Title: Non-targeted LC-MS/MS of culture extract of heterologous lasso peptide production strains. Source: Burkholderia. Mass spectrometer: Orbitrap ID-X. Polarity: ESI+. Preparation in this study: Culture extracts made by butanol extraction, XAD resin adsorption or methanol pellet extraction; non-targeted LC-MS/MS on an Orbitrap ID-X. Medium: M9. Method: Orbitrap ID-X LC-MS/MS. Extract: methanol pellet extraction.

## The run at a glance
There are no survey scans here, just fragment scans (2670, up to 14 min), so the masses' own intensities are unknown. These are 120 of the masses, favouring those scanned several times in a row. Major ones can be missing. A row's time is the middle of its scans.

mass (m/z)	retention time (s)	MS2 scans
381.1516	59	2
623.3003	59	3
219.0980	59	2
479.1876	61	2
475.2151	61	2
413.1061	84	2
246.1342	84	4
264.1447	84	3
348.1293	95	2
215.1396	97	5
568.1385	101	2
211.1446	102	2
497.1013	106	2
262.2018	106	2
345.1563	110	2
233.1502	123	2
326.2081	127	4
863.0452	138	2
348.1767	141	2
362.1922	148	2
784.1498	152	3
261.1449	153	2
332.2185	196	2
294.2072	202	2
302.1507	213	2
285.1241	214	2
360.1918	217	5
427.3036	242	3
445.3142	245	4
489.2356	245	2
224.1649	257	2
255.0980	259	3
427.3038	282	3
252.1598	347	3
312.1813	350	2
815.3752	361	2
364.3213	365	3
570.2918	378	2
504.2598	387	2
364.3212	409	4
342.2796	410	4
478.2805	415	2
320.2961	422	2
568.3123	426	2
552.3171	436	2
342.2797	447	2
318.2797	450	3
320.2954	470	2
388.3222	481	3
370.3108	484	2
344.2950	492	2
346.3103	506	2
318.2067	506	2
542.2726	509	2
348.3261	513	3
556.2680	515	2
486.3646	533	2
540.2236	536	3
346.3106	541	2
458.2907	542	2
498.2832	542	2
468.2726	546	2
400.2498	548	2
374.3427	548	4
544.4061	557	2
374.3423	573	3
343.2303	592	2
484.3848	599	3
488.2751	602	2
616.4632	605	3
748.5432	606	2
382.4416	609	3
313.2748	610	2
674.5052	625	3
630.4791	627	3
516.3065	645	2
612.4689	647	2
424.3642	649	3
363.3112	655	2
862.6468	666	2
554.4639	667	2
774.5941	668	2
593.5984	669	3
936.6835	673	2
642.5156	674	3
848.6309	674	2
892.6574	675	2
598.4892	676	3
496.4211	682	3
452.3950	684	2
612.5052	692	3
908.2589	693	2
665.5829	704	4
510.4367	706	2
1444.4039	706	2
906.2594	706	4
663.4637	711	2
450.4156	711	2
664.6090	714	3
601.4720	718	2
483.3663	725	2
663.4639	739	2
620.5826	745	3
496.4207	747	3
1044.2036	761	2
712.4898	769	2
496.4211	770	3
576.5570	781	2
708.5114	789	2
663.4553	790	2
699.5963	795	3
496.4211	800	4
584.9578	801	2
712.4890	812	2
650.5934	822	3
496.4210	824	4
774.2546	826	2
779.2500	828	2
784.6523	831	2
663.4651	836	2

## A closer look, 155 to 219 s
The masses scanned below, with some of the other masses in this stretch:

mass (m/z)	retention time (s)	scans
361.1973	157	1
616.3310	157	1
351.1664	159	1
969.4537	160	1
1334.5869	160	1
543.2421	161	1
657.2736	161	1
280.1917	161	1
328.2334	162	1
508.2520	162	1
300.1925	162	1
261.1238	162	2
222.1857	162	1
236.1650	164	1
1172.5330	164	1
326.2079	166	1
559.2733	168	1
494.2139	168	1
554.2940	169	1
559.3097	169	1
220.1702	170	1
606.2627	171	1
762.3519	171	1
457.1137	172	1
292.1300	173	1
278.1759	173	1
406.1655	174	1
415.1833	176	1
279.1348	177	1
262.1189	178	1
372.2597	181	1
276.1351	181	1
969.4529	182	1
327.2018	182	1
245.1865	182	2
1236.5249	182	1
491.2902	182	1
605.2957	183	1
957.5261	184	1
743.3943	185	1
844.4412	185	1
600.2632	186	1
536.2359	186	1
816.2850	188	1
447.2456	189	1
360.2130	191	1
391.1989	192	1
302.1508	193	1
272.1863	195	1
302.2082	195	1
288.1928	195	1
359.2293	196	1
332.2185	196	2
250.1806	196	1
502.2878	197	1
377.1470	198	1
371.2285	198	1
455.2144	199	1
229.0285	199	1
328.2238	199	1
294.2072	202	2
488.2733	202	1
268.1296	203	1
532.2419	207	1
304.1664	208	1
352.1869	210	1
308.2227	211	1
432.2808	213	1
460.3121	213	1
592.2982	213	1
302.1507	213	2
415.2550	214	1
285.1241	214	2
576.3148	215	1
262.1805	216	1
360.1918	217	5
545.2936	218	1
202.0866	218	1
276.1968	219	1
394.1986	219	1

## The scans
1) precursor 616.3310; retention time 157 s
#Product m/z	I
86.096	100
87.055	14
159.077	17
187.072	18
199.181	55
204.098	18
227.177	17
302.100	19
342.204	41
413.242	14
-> Ion formula probably C26H46N7O10+. Estimated probability 0.59.
Assigned peaks:
  86.096 C5H12N+
  87.055 C3H7N2O+
  159.077 C6H11N2O3+
  199.181 C11H23N2O+
  302.100 C12H12N7O3+

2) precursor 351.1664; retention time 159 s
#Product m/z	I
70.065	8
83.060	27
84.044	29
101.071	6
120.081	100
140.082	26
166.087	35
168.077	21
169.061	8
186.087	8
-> [M+H]+ of C16H22N4O5; a weak lead is Gln-Gly-Phe, NC(=O)CCC(N)C(=O)NCC(=O)NC(Cc1ccccc1)C(=O)O or something close to it. Estimated probability 0.60. Class: Polypeptides.
Assigned peaks:
  70.065 C4H8N+
  83.060 C4H7N2+
  84.044 C4H6NO+
  101.071 C4H9N2O+
  120.081 C8H10N+
  140.082 C6H10N3O+
  166.087 C9H12NO2+ (C7H11N3O3 lost)
  168.077 C7H10N3O2+ (C9H13NO3 lost)
  169.061 C7H9N2O3+ (C9H14N2O2 lost)
  186.087 C7H12N3O3+ (C9H11NO2 lost)

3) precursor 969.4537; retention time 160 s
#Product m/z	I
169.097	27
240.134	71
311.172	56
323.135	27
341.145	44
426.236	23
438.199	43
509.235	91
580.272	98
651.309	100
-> Fragments with one fitting formula: 169.097 C8H13N2O2+.

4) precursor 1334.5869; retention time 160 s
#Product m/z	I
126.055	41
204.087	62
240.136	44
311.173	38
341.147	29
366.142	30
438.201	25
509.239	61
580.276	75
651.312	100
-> Fragments with one fitting formula: 126.055 C6H8NO2+.

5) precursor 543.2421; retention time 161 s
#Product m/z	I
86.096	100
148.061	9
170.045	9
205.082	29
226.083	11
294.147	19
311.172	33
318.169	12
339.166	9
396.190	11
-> Fragments with one fitting formula: 86.096 C5H12N+. Often a marker: 86.096 (leucine or isoleucine immonium); isomers are possible.

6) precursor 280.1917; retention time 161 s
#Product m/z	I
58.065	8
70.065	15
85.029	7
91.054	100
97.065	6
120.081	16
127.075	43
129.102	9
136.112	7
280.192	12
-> Ion formula probably C16H26NO3+. Estimated probability 0.82.
Assigned peaks:
  58.065 C3H8N+
  70.065 C4H8N+
  85.029 C4H5O2+ (C12H21NO lost)
  91.054 C7H7+ (C9H19NO3 lost)
  97.065 C6H9O+ (C10H17NO2 lost)
  120.081 C8H10N+ (C8H16O3 lost)
  127.075 C7H11O2+ (C9H15NO lost)
  136.112 C9H14N+ (C7H12O3 lost)
  280.192 C16H26NO3+ (precursor)

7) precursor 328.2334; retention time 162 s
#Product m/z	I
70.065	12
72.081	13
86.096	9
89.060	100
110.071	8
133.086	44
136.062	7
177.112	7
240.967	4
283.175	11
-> Ion formula probably C14H34NO7+. Estimated probability 0.66.
Possible structures for C14H30O7 [M+NH4]+ (probability):
  CCOCCOCCOCCOCCOCCOCCO 0.19
  CCC(O)COCCOCCOCCOCCOCCO 0.08
  not listed 0.73
Assigned peaks:
  89.060 C4H9O2+
  133.086 C6H13O3+
  177.112 C8H17O4+
  283.175 C12H27O7+ (C2H7N lost)

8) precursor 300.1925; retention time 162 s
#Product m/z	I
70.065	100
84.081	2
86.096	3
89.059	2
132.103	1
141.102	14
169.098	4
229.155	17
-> Likely formula C14H25N3O4 ([M+H]+, ion C14H26N3O4+). Estimated probability 0.99.
Possible structures for C14H25N3O4 [M+H]+ (probability):
  Ala-Pro-Ile, CCC(C)C(NC(=O)C1CCCN1C(=O)C(C)N)C(=O)O 0.48
  Ala-Pro-Leu, CC(C)CC(NC(=O)C1CCCN1C(=O)C(C)N)C(=O)O 0.12
  not listed 0.40
Assigned peaks:
  70.065 C4H8N+
  141.102 C7H13N2O+ (C7H13NO3 lost)
  229.155 C11H21N2O3+ (C3H5NO lost)

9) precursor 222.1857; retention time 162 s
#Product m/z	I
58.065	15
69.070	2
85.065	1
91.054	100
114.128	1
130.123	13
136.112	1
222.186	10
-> Likely formula C14H24NO ([M]+, ion C14H24NO+). Estimated probability 0.88. Class: Benzene and substituted derivatives.
Possible structures for C14H24NO [M]+ (probability):
  C[N+](C)(CCCCCO)Cc1ccccc1 (in silico) 0.15
  not listed 0.85
Assigned peaks:
  58.065 C3H8N+ (C11H16O lost)
  91.054 C7H7+ (C7H17NO lost)
  130.123 C7H16NO+ (C7H8 lost)
  222.186 C14H24NO+ (precursor)

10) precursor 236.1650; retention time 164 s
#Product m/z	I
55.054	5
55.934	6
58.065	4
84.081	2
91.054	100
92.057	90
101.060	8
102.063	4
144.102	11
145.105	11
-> The ion is C14H22NO2+. Estimated probability 0.99.
Assigned peaks:
  55.054 C4H7+ (C10H15NO2 lost)
  91.054 C7H7+ (C7H15NO2 lost)
  101.060 C5H9O2+ (C9H13N lost)
  144.102 C7H14NO2+ (C7H8 lost)

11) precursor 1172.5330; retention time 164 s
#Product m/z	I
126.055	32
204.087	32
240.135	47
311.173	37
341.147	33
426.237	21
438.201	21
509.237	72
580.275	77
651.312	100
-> Fragments with one fitting formula: 126.055 C6H8NO2+.

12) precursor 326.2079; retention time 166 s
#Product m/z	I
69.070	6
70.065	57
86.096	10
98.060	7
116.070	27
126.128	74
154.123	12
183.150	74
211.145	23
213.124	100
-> [M+H]+ of C16H27N3O4; a weak lead is Ile-Pro-Pro, CCC(C)C(N)C(=O)N1CCCC1C(=O)N1CCCC1C(=O)O or something close to it. Estimated probability 0.53. Class: Polypeptides.
Assigned peaks:
  69.070 C5H9+
  70.065 C4H8N+
  86.096 C5H12N+
  98.060 C5H8NO+
  116.070 C5H10NO2+
  126.128 C8H16N+
  154.123 C9H16NO+ (C7H12N2O3 lost)
  183.150 C10H19N2O+ (C6H9NO3 lost)
  211.145 C11H19N2O2+ (C5H9NO2 lost)
  213.124 C10H17N2O3+ (C6H11NO lost)

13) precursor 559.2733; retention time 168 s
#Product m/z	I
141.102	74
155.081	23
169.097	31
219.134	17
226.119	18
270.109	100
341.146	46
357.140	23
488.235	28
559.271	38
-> Fragments with one fitting formula: 169.097 C8H13N2O2+, 155.081 C7H11N2O2+, 141.102 C7H13N2O+.

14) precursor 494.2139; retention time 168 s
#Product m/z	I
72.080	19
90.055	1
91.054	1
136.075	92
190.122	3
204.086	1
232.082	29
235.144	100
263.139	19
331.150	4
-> Fragments with one fitting formula: 136.075 C8H10NO+, 72.080 C4H10N+. Often a marker: 136.075 (tyrosine immonium); isomers are possible. Tentative formulas, best first: C23H32N3O9+, score 0.48.

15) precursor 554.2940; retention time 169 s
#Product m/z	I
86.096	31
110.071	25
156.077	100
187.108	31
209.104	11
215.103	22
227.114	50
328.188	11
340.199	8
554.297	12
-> Likely formula C24H39N7O8 ([M+H]+, ion C24H40N7O8+). Estimated probability 0.99. Class: Carboxylic acids and derivatives.
Assigned peaks:
  86.096 C5H12N+
  110.071 C5H8N3+
  156.077 C6H10N3O2+
  187.108 C8H15N2O3+
  209.104 C9H13N4O2+
  227.114 C9H15N4O3+
  340.199 C15H26N5O4+
  554.297 C24H40N7O8+ (precursor)

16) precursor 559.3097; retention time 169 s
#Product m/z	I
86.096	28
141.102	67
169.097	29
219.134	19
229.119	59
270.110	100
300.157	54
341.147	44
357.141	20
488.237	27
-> Ion formula probably C24H43N6O9+. Estimated probability 0.61.
Assigned peaks:
  86.096 C5H12N+
  141.102 C7H13N2O+
  169.097 C8H13N2O2+
  270.110 C13H18O6+•
  341.147 C16H23NO7+•
  357.141 C14H21N4O7+

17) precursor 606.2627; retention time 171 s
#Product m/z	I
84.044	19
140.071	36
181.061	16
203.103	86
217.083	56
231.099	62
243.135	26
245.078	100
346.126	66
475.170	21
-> Likely formula C24H39N5O13 ([M+H]+, ion C24H40N5O13+). Estimated probability 0.94.
Assigned peaks:
  84.044 C4H6NO+
  140.071 C7H10NO2+
  181.061 C8H9N2O3+
  203.103 C8H15N2O4+
  217.083 C8H13N2O5+
  245.078 C9H13N2O6+
  475.170 C23H27N2O9+

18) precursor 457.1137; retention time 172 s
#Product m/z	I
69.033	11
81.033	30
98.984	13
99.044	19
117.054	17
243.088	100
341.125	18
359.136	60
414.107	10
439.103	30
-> Level 2: flavin mononucleotide | C17H21N4O9P | [M+H]+ | O(CC(O)C(O)C(O)Cn1c2nc(=O)nc(O)c-2nc2cc(C)c(C)cc21)P(=O)(O)O. (Flavin nucleotides).
Assigned peaks:
  69.033 C4H5O+
  81.033 C5H5O+
  98.984 H4O4P+
  99.044 C5H7O2+
  117.054 C5H9O3+
  341.125 C15H22N2O5P+ (C2N2O4 lost)
  359.136 C17H19N4O5+ (*CC(O)C(O)C(O)Cn1c2nc(=O)nc(O)c-2nc2cc(C)c(C)cc21)
  414.107 C16H21N3O8P+ (HNCO lost)
  439.103 C17H20N4O8P+ (H2O lost)

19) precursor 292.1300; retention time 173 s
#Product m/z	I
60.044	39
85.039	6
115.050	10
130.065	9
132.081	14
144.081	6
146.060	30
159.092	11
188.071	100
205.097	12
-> [M+H]+ of C14H17N3O4; probably NC(CO)C(=O)NC(Cc1c[nH]c2ccccc12)C(=O)O or a near isomer. Estimated probability 0.73. Class: Carboxylic acids and derivatives.
Assigned peaks:
  60.044 C2H6NO+
  85.039 C3H5N2O+
  115.050 C4H7N2O2+ (C10H11NO2 lost)
  130.065 C9H8N+ (C5H10N2O4 lost)
  132.081 C9H10N+ (C5H8N2O4 lost)
  144.081 C10H10N+ (C4H8N2O4 lost)
  146.060 C9H8NO+ (C5H10N2O3 lost)
  159.092 C10H11N2+ (C4H7NO4 lost)
  188.071 C11H10NO2+ (C3H8N2O2 lost)
  205.097 C11H13N2O2+ (C3H5NO2 lost)

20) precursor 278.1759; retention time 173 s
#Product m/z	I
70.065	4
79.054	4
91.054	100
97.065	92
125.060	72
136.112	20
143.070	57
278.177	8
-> The ion is C16H24NO3+. Estimated probability 0.99. Class: Benzene and substituted derivatives.
Possible structures for C16H24NO3 [M]+ (probability):
  C[N+](C)(CCCC(=O)CCC(=O)O)Cc1ccccc1 (in silico) 0.14
  not listed 0.86
Assigned peaks:
  70.065 C4H8N+
  91.054 C7H7+ (C9H17NO3 lost)
  97.065 C6H9O+ (C10H15NO2 lost)
  125.060 C7H9O2+ (C9H15NO lost)
  136.112 C9H14N+ (C7H10O3 lost)
  143.070 C7H11O3+ (C9H13N lost)
  278.177 C16H24NO3+ (precursor)

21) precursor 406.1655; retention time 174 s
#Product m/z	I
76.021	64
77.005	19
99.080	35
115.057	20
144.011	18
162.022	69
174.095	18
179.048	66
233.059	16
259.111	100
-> Likely formula C16H27N3O7S ([M+H]+, ion C16H28N3O7S+). Estimated probability 0.87. Class: Carboxylic acids and derivatives.
Assigned peaks:
  76.021 C2H6NS+
  77.005 C2H5OS+
  99.080 C6H11O+
  115.057 C6H11S+
  144.011 C5H6NO2S+
  162.022 C5H8NO3S+
  174.095 C8H16NOS+
  233.059 C8H13N2O4S+ (C8H15NO3 lost)
  259.111 C11H19N2O3S+ (C5H9NO4 lost)

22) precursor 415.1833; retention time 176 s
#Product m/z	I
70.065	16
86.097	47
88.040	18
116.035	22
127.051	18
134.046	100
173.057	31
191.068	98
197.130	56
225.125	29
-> Fragments with one fitting formula: 116.035 C4H6NO3+, 88.040 C3H6NO2+, 86.097 C5H12N+, 70.065 C4H8N+. Often a marker: 86.097 (leucine or isoleucine immonium), 70.065 (proline immonium); isomers are possible.

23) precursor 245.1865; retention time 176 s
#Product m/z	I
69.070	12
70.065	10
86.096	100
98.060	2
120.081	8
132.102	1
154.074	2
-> [M+H]+ of C12H24N2O3; a weak lead is H-Leu-Ile-OH, CCC(C)C(NC(=O)C(N)CC(C)C)C(=O)O or something close to it. Estimated probability 0.57. Class: Carboxylic acids and derivatives.
Assigned peaks:
  69.070 C5H9+ (C7H16N2O3 lost)
  70.065 C4H8N+ (C8H17NO3 lost)
  86.096 C5H12N+ (C7H13NO3 lost)
  120.081 C8H10N+

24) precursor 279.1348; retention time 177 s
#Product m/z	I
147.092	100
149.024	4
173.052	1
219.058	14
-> [M+H]+ of C14H18N2O4, probably alpha-ribazole, Cc1cc2ncn(C3OC(CO)C(O)C3O)c2cc1C. Estimated probability 0.79. Class: Nucleoside and nucleotide analogues.
Possible structures for C14H18N2O4 [M+H]+ (probability):
  alpha-ribazole, Cc1cc2ncn(C3OC(CO)C(O)C3O)c2cc1C 0.79
  not listed 0.21
Assigned peaks:
  147.092 C9H11N2+ (*n1cnc2cc(C)c(C)cc21)
  149.024 C8H5O3+ (C6H14N2O lost)

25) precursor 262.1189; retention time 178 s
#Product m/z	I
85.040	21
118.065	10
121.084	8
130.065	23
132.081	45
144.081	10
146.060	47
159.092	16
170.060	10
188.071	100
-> [M+H]+ of C13H15N3O3; a weak lead is Glycyl-tryptophan, NCC(=O)NC(Cc1c[nH]c2ccccc12)C(=O)O or something close to it. Estimated probability 0.65. Class: Carboxylic acids and derivatives.
Assigned peaks:
  85.040 C3H5N2O+ (C10H11NO2 lost)
  118.065 C8H8N+ (C5H8N2O3 lost)
  130.065 C9H8N+ (C4H8N2O3 lost)
  132.081 C9H10N+ (C4H6N2O3 lost)
  144.081 C10H10N+ (C3H6N2O3 lost)
  146.060 C9H8NO+ (C4H8N2O2 lost)
  159.092 C10H11N2+ (C3H5NO3 lost)
  170.060 C11H8NO+ (C2H8N2O2 lost)
  188.071 C11H10NO2+ (C2H6N2O lost)

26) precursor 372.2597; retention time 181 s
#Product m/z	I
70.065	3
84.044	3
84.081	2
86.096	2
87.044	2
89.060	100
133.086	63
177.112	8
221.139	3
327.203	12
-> Likely formula C16H34O8 ([M+NH4]+, ion C16H38NO8+). Estimated probability 0.97. Class: Organooxygen compounds.
Assigned peaks:
  89.060 C4H9O2+
  133.086 C6H13O3+
  177.112 C8H17O4+
  327.203 C14H31O8+ (C2H7N lost)

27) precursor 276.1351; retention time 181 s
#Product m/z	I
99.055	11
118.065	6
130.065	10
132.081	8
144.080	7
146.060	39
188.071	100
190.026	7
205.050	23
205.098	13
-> [M+H]+ of C14H17N3O3; a weak lead is Alanyl-tryptophan, CC(N)C(=O)NC(Cc1c[nH]c2ccccc12)C(=O)O or something close to it. Estimated probability 0.68. Class: Carboxylic acids and derivatives.
Assigned peaks:
  99.055 C4H7N2O+ (C10H11NO2 lost)
  118.065 C8H8N+ (C6H10N2O3 lost)
  130.065 C9H8N+ (C5H10N2O3 lost)
  132.081 C9H10N+ (C5H8N2O3 lost)
  144.080 C10H10N+ (C4H8N2O3 lost)
  146.060 C9H8NO+ (C5H10N2O2 lost)
  188.071 C11H10NO2+ (C3H8N2O lost)
  205.098 C11H13N2O2+ (C3H5NO lost)

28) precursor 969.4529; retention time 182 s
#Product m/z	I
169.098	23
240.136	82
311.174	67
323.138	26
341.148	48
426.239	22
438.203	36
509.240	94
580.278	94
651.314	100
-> Unknown.

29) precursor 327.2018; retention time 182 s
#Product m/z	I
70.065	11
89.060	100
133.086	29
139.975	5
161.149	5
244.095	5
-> Fragments with one fitting formula: 133.086 C6H13O3+, 89.060 C4H9O2+, 70.065 C4H8N+. Often a marker: 133.086 (polyethylene glycol unit), 89.060 (polyethylene glycol unit); isomers are possible.

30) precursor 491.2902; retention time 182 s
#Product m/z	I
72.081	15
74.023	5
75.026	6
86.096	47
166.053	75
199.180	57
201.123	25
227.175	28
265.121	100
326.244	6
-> Fragments with one fitting formula: 86.096 C5H12N+, 72.081 C4H10N+. Often a marker: 86.096 (leucine or isoleucine immonium); isomers are possible. Tentative formulas, best first: C22H43N4O6S+, score 0.30; C30H39N2O4+, score 0.13.

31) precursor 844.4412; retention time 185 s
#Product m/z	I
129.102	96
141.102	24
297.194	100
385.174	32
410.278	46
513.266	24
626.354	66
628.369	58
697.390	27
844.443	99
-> Fragments with one fitting formula: 141.102 C7H13N2O+, 129.102 C6H13N2O+.

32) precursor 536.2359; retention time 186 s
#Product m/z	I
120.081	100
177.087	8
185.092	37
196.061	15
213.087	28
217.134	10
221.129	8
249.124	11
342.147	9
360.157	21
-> Ion formula probably C24H34N5O9+. Estimated probability 0.78.
Assigned peaks:
  120.081 C8H10N+
  177.087 C6H13N2O4+
  185.092 C8H13N2O3+
  213.087 C9H13N2O4+
  217.134 C13H17N2O+
  221.129 C12H17N2O2+
  249.124 C13H17N2O3+

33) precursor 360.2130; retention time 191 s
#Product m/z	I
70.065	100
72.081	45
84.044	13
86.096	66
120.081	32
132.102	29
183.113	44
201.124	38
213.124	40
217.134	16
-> Likely formula C16H29N3O6 ([M+H]+, ion C16H30N3O6+). Estimated probability 0.88.
Assigned peaks:
  70.065 C4H8N+
  72.081 C4H10N+
  84.044 C4H6NO+
  86.096 C5H12N+
  120.081 C8H10N+
  132.102 C6H14NO2+
  183.113 C9H15N2O2+ (C7H15NO4 lost)
  201.124 C9H17N2O3+ (C7H13NO3 lost)
  213.124 C10H17N2O3+ (C6H13NO3 lost)
  217.134 C13H17N2O+

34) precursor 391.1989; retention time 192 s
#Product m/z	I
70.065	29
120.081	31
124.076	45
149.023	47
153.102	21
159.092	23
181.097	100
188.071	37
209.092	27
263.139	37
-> Ion formula probably C19H27N4O5+. A better scan would help confirm this. Estimated probability 0.66.
Possible structures for C19H26N4O5 [M+H]+ (probability):
  CC(NC(=O)C1CCCN1C(=O)CN)C(=O)NC(Cc1ccccc1)C(=O)O 0.21
  not listed 0.79
Assigned peaks:
  70.065 C4H8N+
  120.081 C8H10N+
  124.076 C7H10NO+
  149.023 C8H5O3+
  153.102 C8H13N2O+
  159.092 C10H11N2+
  181.097 C9H13N2O2+
  188.071 C11H10NO2+
  209.092 C10H13N2O3+ (C9H14N2O2 lost)
  263.139 C14H19N2O3+ (C5H8N2O2 lost)

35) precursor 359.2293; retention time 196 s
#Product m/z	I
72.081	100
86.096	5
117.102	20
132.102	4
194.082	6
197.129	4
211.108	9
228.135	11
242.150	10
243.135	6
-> [M+H]+ of C16H30N4O5; a weak lead is Val-Gln-Ile, CCC(C)C(NC(=O)C(CCC(N)=O)NC(=O)C(N)C(C)C)C(=O)O or something close to it. Estimated probability 0.51.
Possible structures for C16H30N4O5 [M+H]+ (probability):
  Val-Gln-Ile, CCC(C)C(NC(=O)C(CCC(N)=O)NC(=O)C(N)C(C)C)C(=O)O 0.15
  Val-Gln-Leu, CC(C)CC(NC(=O)C(CCC(N)=O)NC(=O)C(N)C(C)C)C(=O)O 0.13
  not listed 0.72
Assigned peaks:
  72.081 C4H10N+
  86.096 C5H12N+
  117.102 C5H13N2O+
  194.082 C10H12NO3+
  197.129 C10H17N2O2+ (C6H14N2O3 lost)
  211.108 C10H15N2O3+ (C6H16N2O2 lost)
  242.150 C11H20N3O3+ (C5H11NO2 lost)
  243.135 C11H19N2O4+ (C5H12N2O lost)

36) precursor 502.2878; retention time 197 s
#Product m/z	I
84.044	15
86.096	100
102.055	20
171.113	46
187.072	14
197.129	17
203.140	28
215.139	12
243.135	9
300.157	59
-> Ion formula probably C22H40N5O8+. Another ion of the same compound would help confirm this. Estimated probability 0.59.
Assigned peaks:
  84.044 C4H6NO+
  86.096 C5H12N+
  102.055 C4H8NO2+
  171.113 C8H15N2O2+
  187.072 C7H11N2O4+
  197.129 C10H17N2O2+
  203.140 C9H19N2O3+
  215.139 C10H19N2O3+
  243.135 C11H19N2O4+
  300.157 C15H24O6+•

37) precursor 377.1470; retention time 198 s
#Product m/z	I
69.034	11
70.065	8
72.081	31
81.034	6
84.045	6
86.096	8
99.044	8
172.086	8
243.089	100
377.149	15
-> [M+H]+ of C17H20N4O6, probably Riboflavin, Cc1cc2nc3c(=O)[nH]c(=O)nc-3n(CC(O)C(O)C(O)CO)c2cc1C. Estimated probability 0.84. Class: Pteridines and derivatives.
Possible structures for C17H20N4O6 [M+H]+ (probability):
  Riboflavin, Cc1cc2nc3c(=O)[nH]c(=O)nc-3n(CC(O)C(O)C(O)CO)c2cc1C 0.84
  not listed 0.16
Assigned peaks:
  69.034 C4H5O+
  70.065 C4H8N+
  72.081 C4H10N+
  81.034 C5H5O+
  84.045 C4H6NO+
  86.096 C5H12N+
  99.044 C5H7O2+
  172.086 C10H10N3+
  243.089 C14H13NO3+•
  377.149 C17H21N4O6+ (precursor)

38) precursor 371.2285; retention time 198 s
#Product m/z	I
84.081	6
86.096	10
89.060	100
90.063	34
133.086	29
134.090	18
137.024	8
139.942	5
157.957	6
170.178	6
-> [M+H]+ of C16H34O9, probably Octaethylene glycol, OCCOCCOCCOCCOCCOCCOCCOCCO. Estimated probability 0.89. Class: Organooxygen compounds.
Possible structures for C16H34O9 [M+H]+ (probability):
  Octaethylene glycol, OCCOCCOCCOCCOCCOCCOCCOCCO 0.89
  not listed 0.11
Assigned peaks:
  89.060 C4H9O2+ (*CCOCCO)
  133.086 C6H13O3+ (*CCOCCOCCO)
  137.024 C7H5O3+

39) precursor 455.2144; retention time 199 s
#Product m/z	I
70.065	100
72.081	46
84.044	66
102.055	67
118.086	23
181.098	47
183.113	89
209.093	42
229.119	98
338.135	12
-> Likely formula C20H30N4O8 ([M+H]+, ion C20H31N4O8+). Estimated probability 0.87. Class: Polypeptides.
Possible structures for C20H32N4O9 [M+H-H2O]+ (probability):
  CC(C)C(NC(=O)C(CCC(=O)O)NC(=O)C1CCCN1C(=O)C(N)CCC(=O)O)C(=O)O (in silico) 0.10
  not listed 0.90
Assigned peaks:
  70.065 C4H8N+
  72.081 C4H10N+
  84.044 C4H6NO+
  102.055 C4H8NO2+
  118.086 C5H12NO2+
  181.098 C9H13N2O2+
  183.113 C9H15N2O2+
  209.093 C10H13N2O3+
  229.119 C10H17N2O4+
  338.135 C15H20N3O6+ (C5H11NO2 lost)

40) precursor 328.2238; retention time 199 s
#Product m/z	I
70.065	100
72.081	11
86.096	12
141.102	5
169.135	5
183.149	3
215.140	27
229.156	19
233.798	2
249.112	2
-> Likely formula C16H29N3O4 ([M+H]+, ion C16H30N3O4+). Estimated probability 0.97.
Possible structures for C16H29N3O4 [M+H]+ (probability):
  Ile-Pro-Val, CCC(C)C(N)C(=O)N1CCCC1C(=O)NC(C(=O)O)C(C)C 0.28
  Leu-Pro-Val, CC(C)CC(N)C(=O)N1CCCC1C(=O)NC(C(=O)O)C(C)C 0.10
  CCC(C)C(NC(=O)C1CCCN1C(=O)C(N)C(C)C)C(=O)O 0.03
  not listed 0.59
Assigned peaks:
  70.065 C4H8N+
  72.081 C4H10N+
  86.096 C5H12N+
  141.102 C7H13N2O+ (C9H17NO3 lost)
  215.140 C10H19N2O3+ (C6H11NO lost)
  229.156 C11H21N2O3+ (C5H9NO lost)

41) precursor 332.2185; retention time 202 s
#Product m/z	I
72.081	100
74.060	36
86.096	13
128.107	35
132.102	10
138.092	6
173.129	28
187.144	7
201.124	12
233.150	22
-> Likely formula C15H29N3O5 ([M+H]+, ion C15H30N3O5+). Estimated probability 1.00. Class: Polypeptides.
Possible structures for C15H29N3O5 [M+H]+ (probability):
  Val-Thr-Leu, CC(C)CC(NC(=O)C(NC(=O)C(N)C(C)C)C(C)O)C(=O)O 0.16
  Val-Thr-Ile, CCC(C)C(NC(=O)C(NC(=O)C(N)C(C)C)C(C)O)C(=O)O 0.06
  not listed 0.78
Assigned peaks:
  72.081 C4H10N+
  74.060 C3H8NO+
  86.096 C5H12N+
  128.107 C7H14NO+
  132.102 C6H14NO2+
  138.092 C8H12NO+ (C7H18N2O4 lost)
  173.129 C8H17N2O2+ (C7H13NO3 lost)
  187.144 C9H19N2O2+ (C6H11NO3 lost)
  201.124 C9H17N2O3+ (C6H13NO2 lost)
  233.150 C10H21N2O4+ (C5H9NO lost)

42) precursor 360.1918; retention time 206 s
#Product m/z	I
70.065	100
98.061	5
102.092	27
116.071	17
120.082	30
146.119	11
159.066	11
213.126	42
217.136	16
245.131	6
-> [M+H]+ of C19H25N3O4; probably Phe-Pro-Pro, NC(Cc1ccccc1)C(=O)N1CCCC1C(=O)N1CCCC1C(=O)O or a near isomer. Estimated probability 0.71. Class: Polypeptides.
Assigned peaks:
  70.065 C4H8N+
  98.061 C5H8NO+
  102.092 C5H12NO+
  116.071 C5H10NO2+
  120.082 C8H10N+
  213.126 C13H15N3+•

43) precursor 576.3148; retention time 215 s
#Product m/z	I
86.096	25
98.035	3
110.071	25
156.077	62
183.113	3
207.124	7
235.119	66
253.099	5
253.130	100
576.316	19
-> Fragments with one fitting formula: 156.077 C6H10N3O2+, 110.071 C5H8N3+, 86.096 C5H12N+. Often a marker: 110.071 (histidine immonium), 86.096 (leucine or isoleucine immonium); isomers are possible.

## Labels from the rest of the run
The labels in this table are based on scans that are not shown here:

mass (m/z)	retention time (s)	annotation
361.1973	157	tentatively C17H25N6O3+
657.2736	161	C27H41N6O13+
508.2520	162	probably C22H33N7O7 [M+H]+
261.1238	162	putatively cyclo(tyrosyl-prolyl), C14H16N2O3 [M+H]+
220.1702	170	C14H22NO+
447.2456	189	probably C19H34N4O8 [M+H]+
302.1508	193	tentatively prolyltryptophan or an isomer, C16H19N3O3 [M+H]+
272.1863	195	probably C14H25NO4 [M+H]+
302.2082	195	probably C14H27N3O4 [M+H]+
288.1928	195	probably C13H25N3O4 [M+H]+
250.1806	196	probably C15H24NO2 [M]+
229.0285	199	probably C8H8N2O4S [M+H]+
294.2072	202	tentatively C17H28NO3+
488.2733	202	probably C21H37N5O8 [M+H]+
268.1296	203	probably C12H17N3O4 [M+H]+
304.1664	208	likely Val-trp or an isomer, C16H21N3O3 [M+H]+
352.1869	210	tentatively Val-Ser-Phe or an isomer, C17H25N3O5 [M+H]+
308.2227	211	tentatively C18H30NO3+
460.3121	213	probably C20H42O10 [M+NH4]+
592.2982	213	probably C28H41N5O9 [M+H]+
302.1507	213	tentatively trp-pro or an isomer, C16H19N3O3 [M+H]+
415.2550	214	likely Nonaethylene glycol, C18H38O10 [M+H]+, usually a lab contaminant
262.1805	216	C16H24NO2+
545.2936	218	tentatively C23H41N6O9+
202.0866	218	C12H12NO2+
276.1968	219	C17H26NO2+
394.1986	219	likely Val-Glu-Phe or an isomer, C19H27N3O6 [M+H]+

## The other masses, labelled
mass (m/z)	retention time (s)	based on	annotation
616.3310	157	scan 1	tentatively C26H46N7O10+
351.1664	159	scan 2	tentatively Gln-Gly-Phe or an isomer, C16H22N4O5 [M+H]+
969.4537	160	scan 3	not assigned
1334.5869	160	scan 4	not assigned
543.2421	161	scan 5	not assigned
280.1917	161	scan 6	tentatively C16H26NO3+
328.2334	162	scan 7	tentatively C14H34NO7+
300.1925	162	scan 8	probably C14H25N3O4 [M+H]+
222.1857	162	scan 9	probably C14H24NO [M]+
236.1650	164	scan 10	C14H22NO2+
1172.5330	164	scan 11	not assigned
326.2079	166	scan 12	tentatively Ile-Pro-Pro or an isomer, C16H27N3O4 [M+H]+
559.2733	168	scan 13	not assigned
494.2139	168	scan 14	not assigned
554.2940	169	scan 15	probably C24H39N7O8 [M+H]+
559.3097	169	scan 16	tentatively C24H43N6O9+
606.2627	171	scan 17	probably C24H39N5O13 [M+H]+
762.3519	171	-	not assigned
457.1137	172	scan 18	putatively flavin mononucleotide, C17H21N4O9P [M+H]+
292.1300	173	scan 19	likely NC(CO)C(=O)NC(Cc1c[nH]c2ccccc12)C(=O)O or an isomer, C14H17N3O4 [M+H]+
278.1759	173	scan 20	C16H24NO3+
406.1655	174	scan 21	probably C16H27N3O7S [M+H]+
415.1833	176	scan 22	not assigned
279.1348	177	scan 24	likely alpha-ribazole, C14H18N2O4 [M+H]+
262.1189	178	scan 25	tentatively Glycyl-tryptophan or an isomer, C13H15N3O3 [M+H]+
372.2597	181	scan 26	probably C16H34O8 [M+NH4]+
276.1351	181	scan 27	tentatively Alanyl-tryptophan or an isomer, C14H17N3O3 [M+H]+
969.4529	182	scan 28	not assigned
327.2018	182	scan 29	not assigned
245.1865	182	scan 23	tentatively H-Leu-Ile-OH or an isomer, C12H24N2O3 [M+H]+
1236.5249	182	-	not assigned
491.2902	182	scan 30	not assigned
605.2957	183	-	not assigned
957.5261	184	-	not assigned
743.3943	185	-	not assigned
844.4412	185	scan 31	not assigned
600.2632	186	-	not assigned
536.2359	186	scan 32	tentatively C24H34N5O9+
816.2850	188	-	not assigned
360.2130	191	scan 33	probably C16H29N3O6 [M+H]+
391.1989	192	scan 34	tentatively C19H27N4O5+
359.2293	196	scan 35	tentatively Val-Gln-Ile or an isomer, C16H30N4O5 [M+H]+
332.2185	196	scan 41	probably C15H29N3O5 [M+H]+
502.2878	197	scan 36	tentatively C22H40N5O8+
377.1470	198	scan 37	likely Riboflavin, C17H20N4O6 [M+H]+
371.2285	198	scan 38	likely Octaethylene glycol, C16H34O9 [M+H]+, usually a lab contaminant
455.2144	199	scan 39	probably C20H30N4O8 [M+H]+
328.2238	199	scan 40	probably C16H29N3O4 [M+H]+
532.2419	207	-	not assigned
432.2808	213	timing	probably [M+NH4]+ of the molecule that gives 415.2550 (likely Nonaethylene glycol), usually a lab contaminant
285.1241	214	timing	probably [M+H-NH3]+ of the molecule that gives 302.1507 (tentatively trp-pro or an isomer)
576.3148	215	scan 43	not assigned
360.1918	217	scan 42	likely Phe-Pro-Pro or an isomer, C19H25N3O4 [M+H]+

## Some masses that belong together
- At 213 s, 2 masses probably come from one molecule, tentatively trp-pro or an isomer (C16H19N3O3): 302.1507 [M+H]+ and 285.1241 [M+H-NH3]+.
- At 214 s, 2 masses probably come from one molecule, likely Nonaethylene glycol (C18H38O10), usually a lab contaminant: 415.2550 [M+H]+ and 432.2808 [M+NH4]+.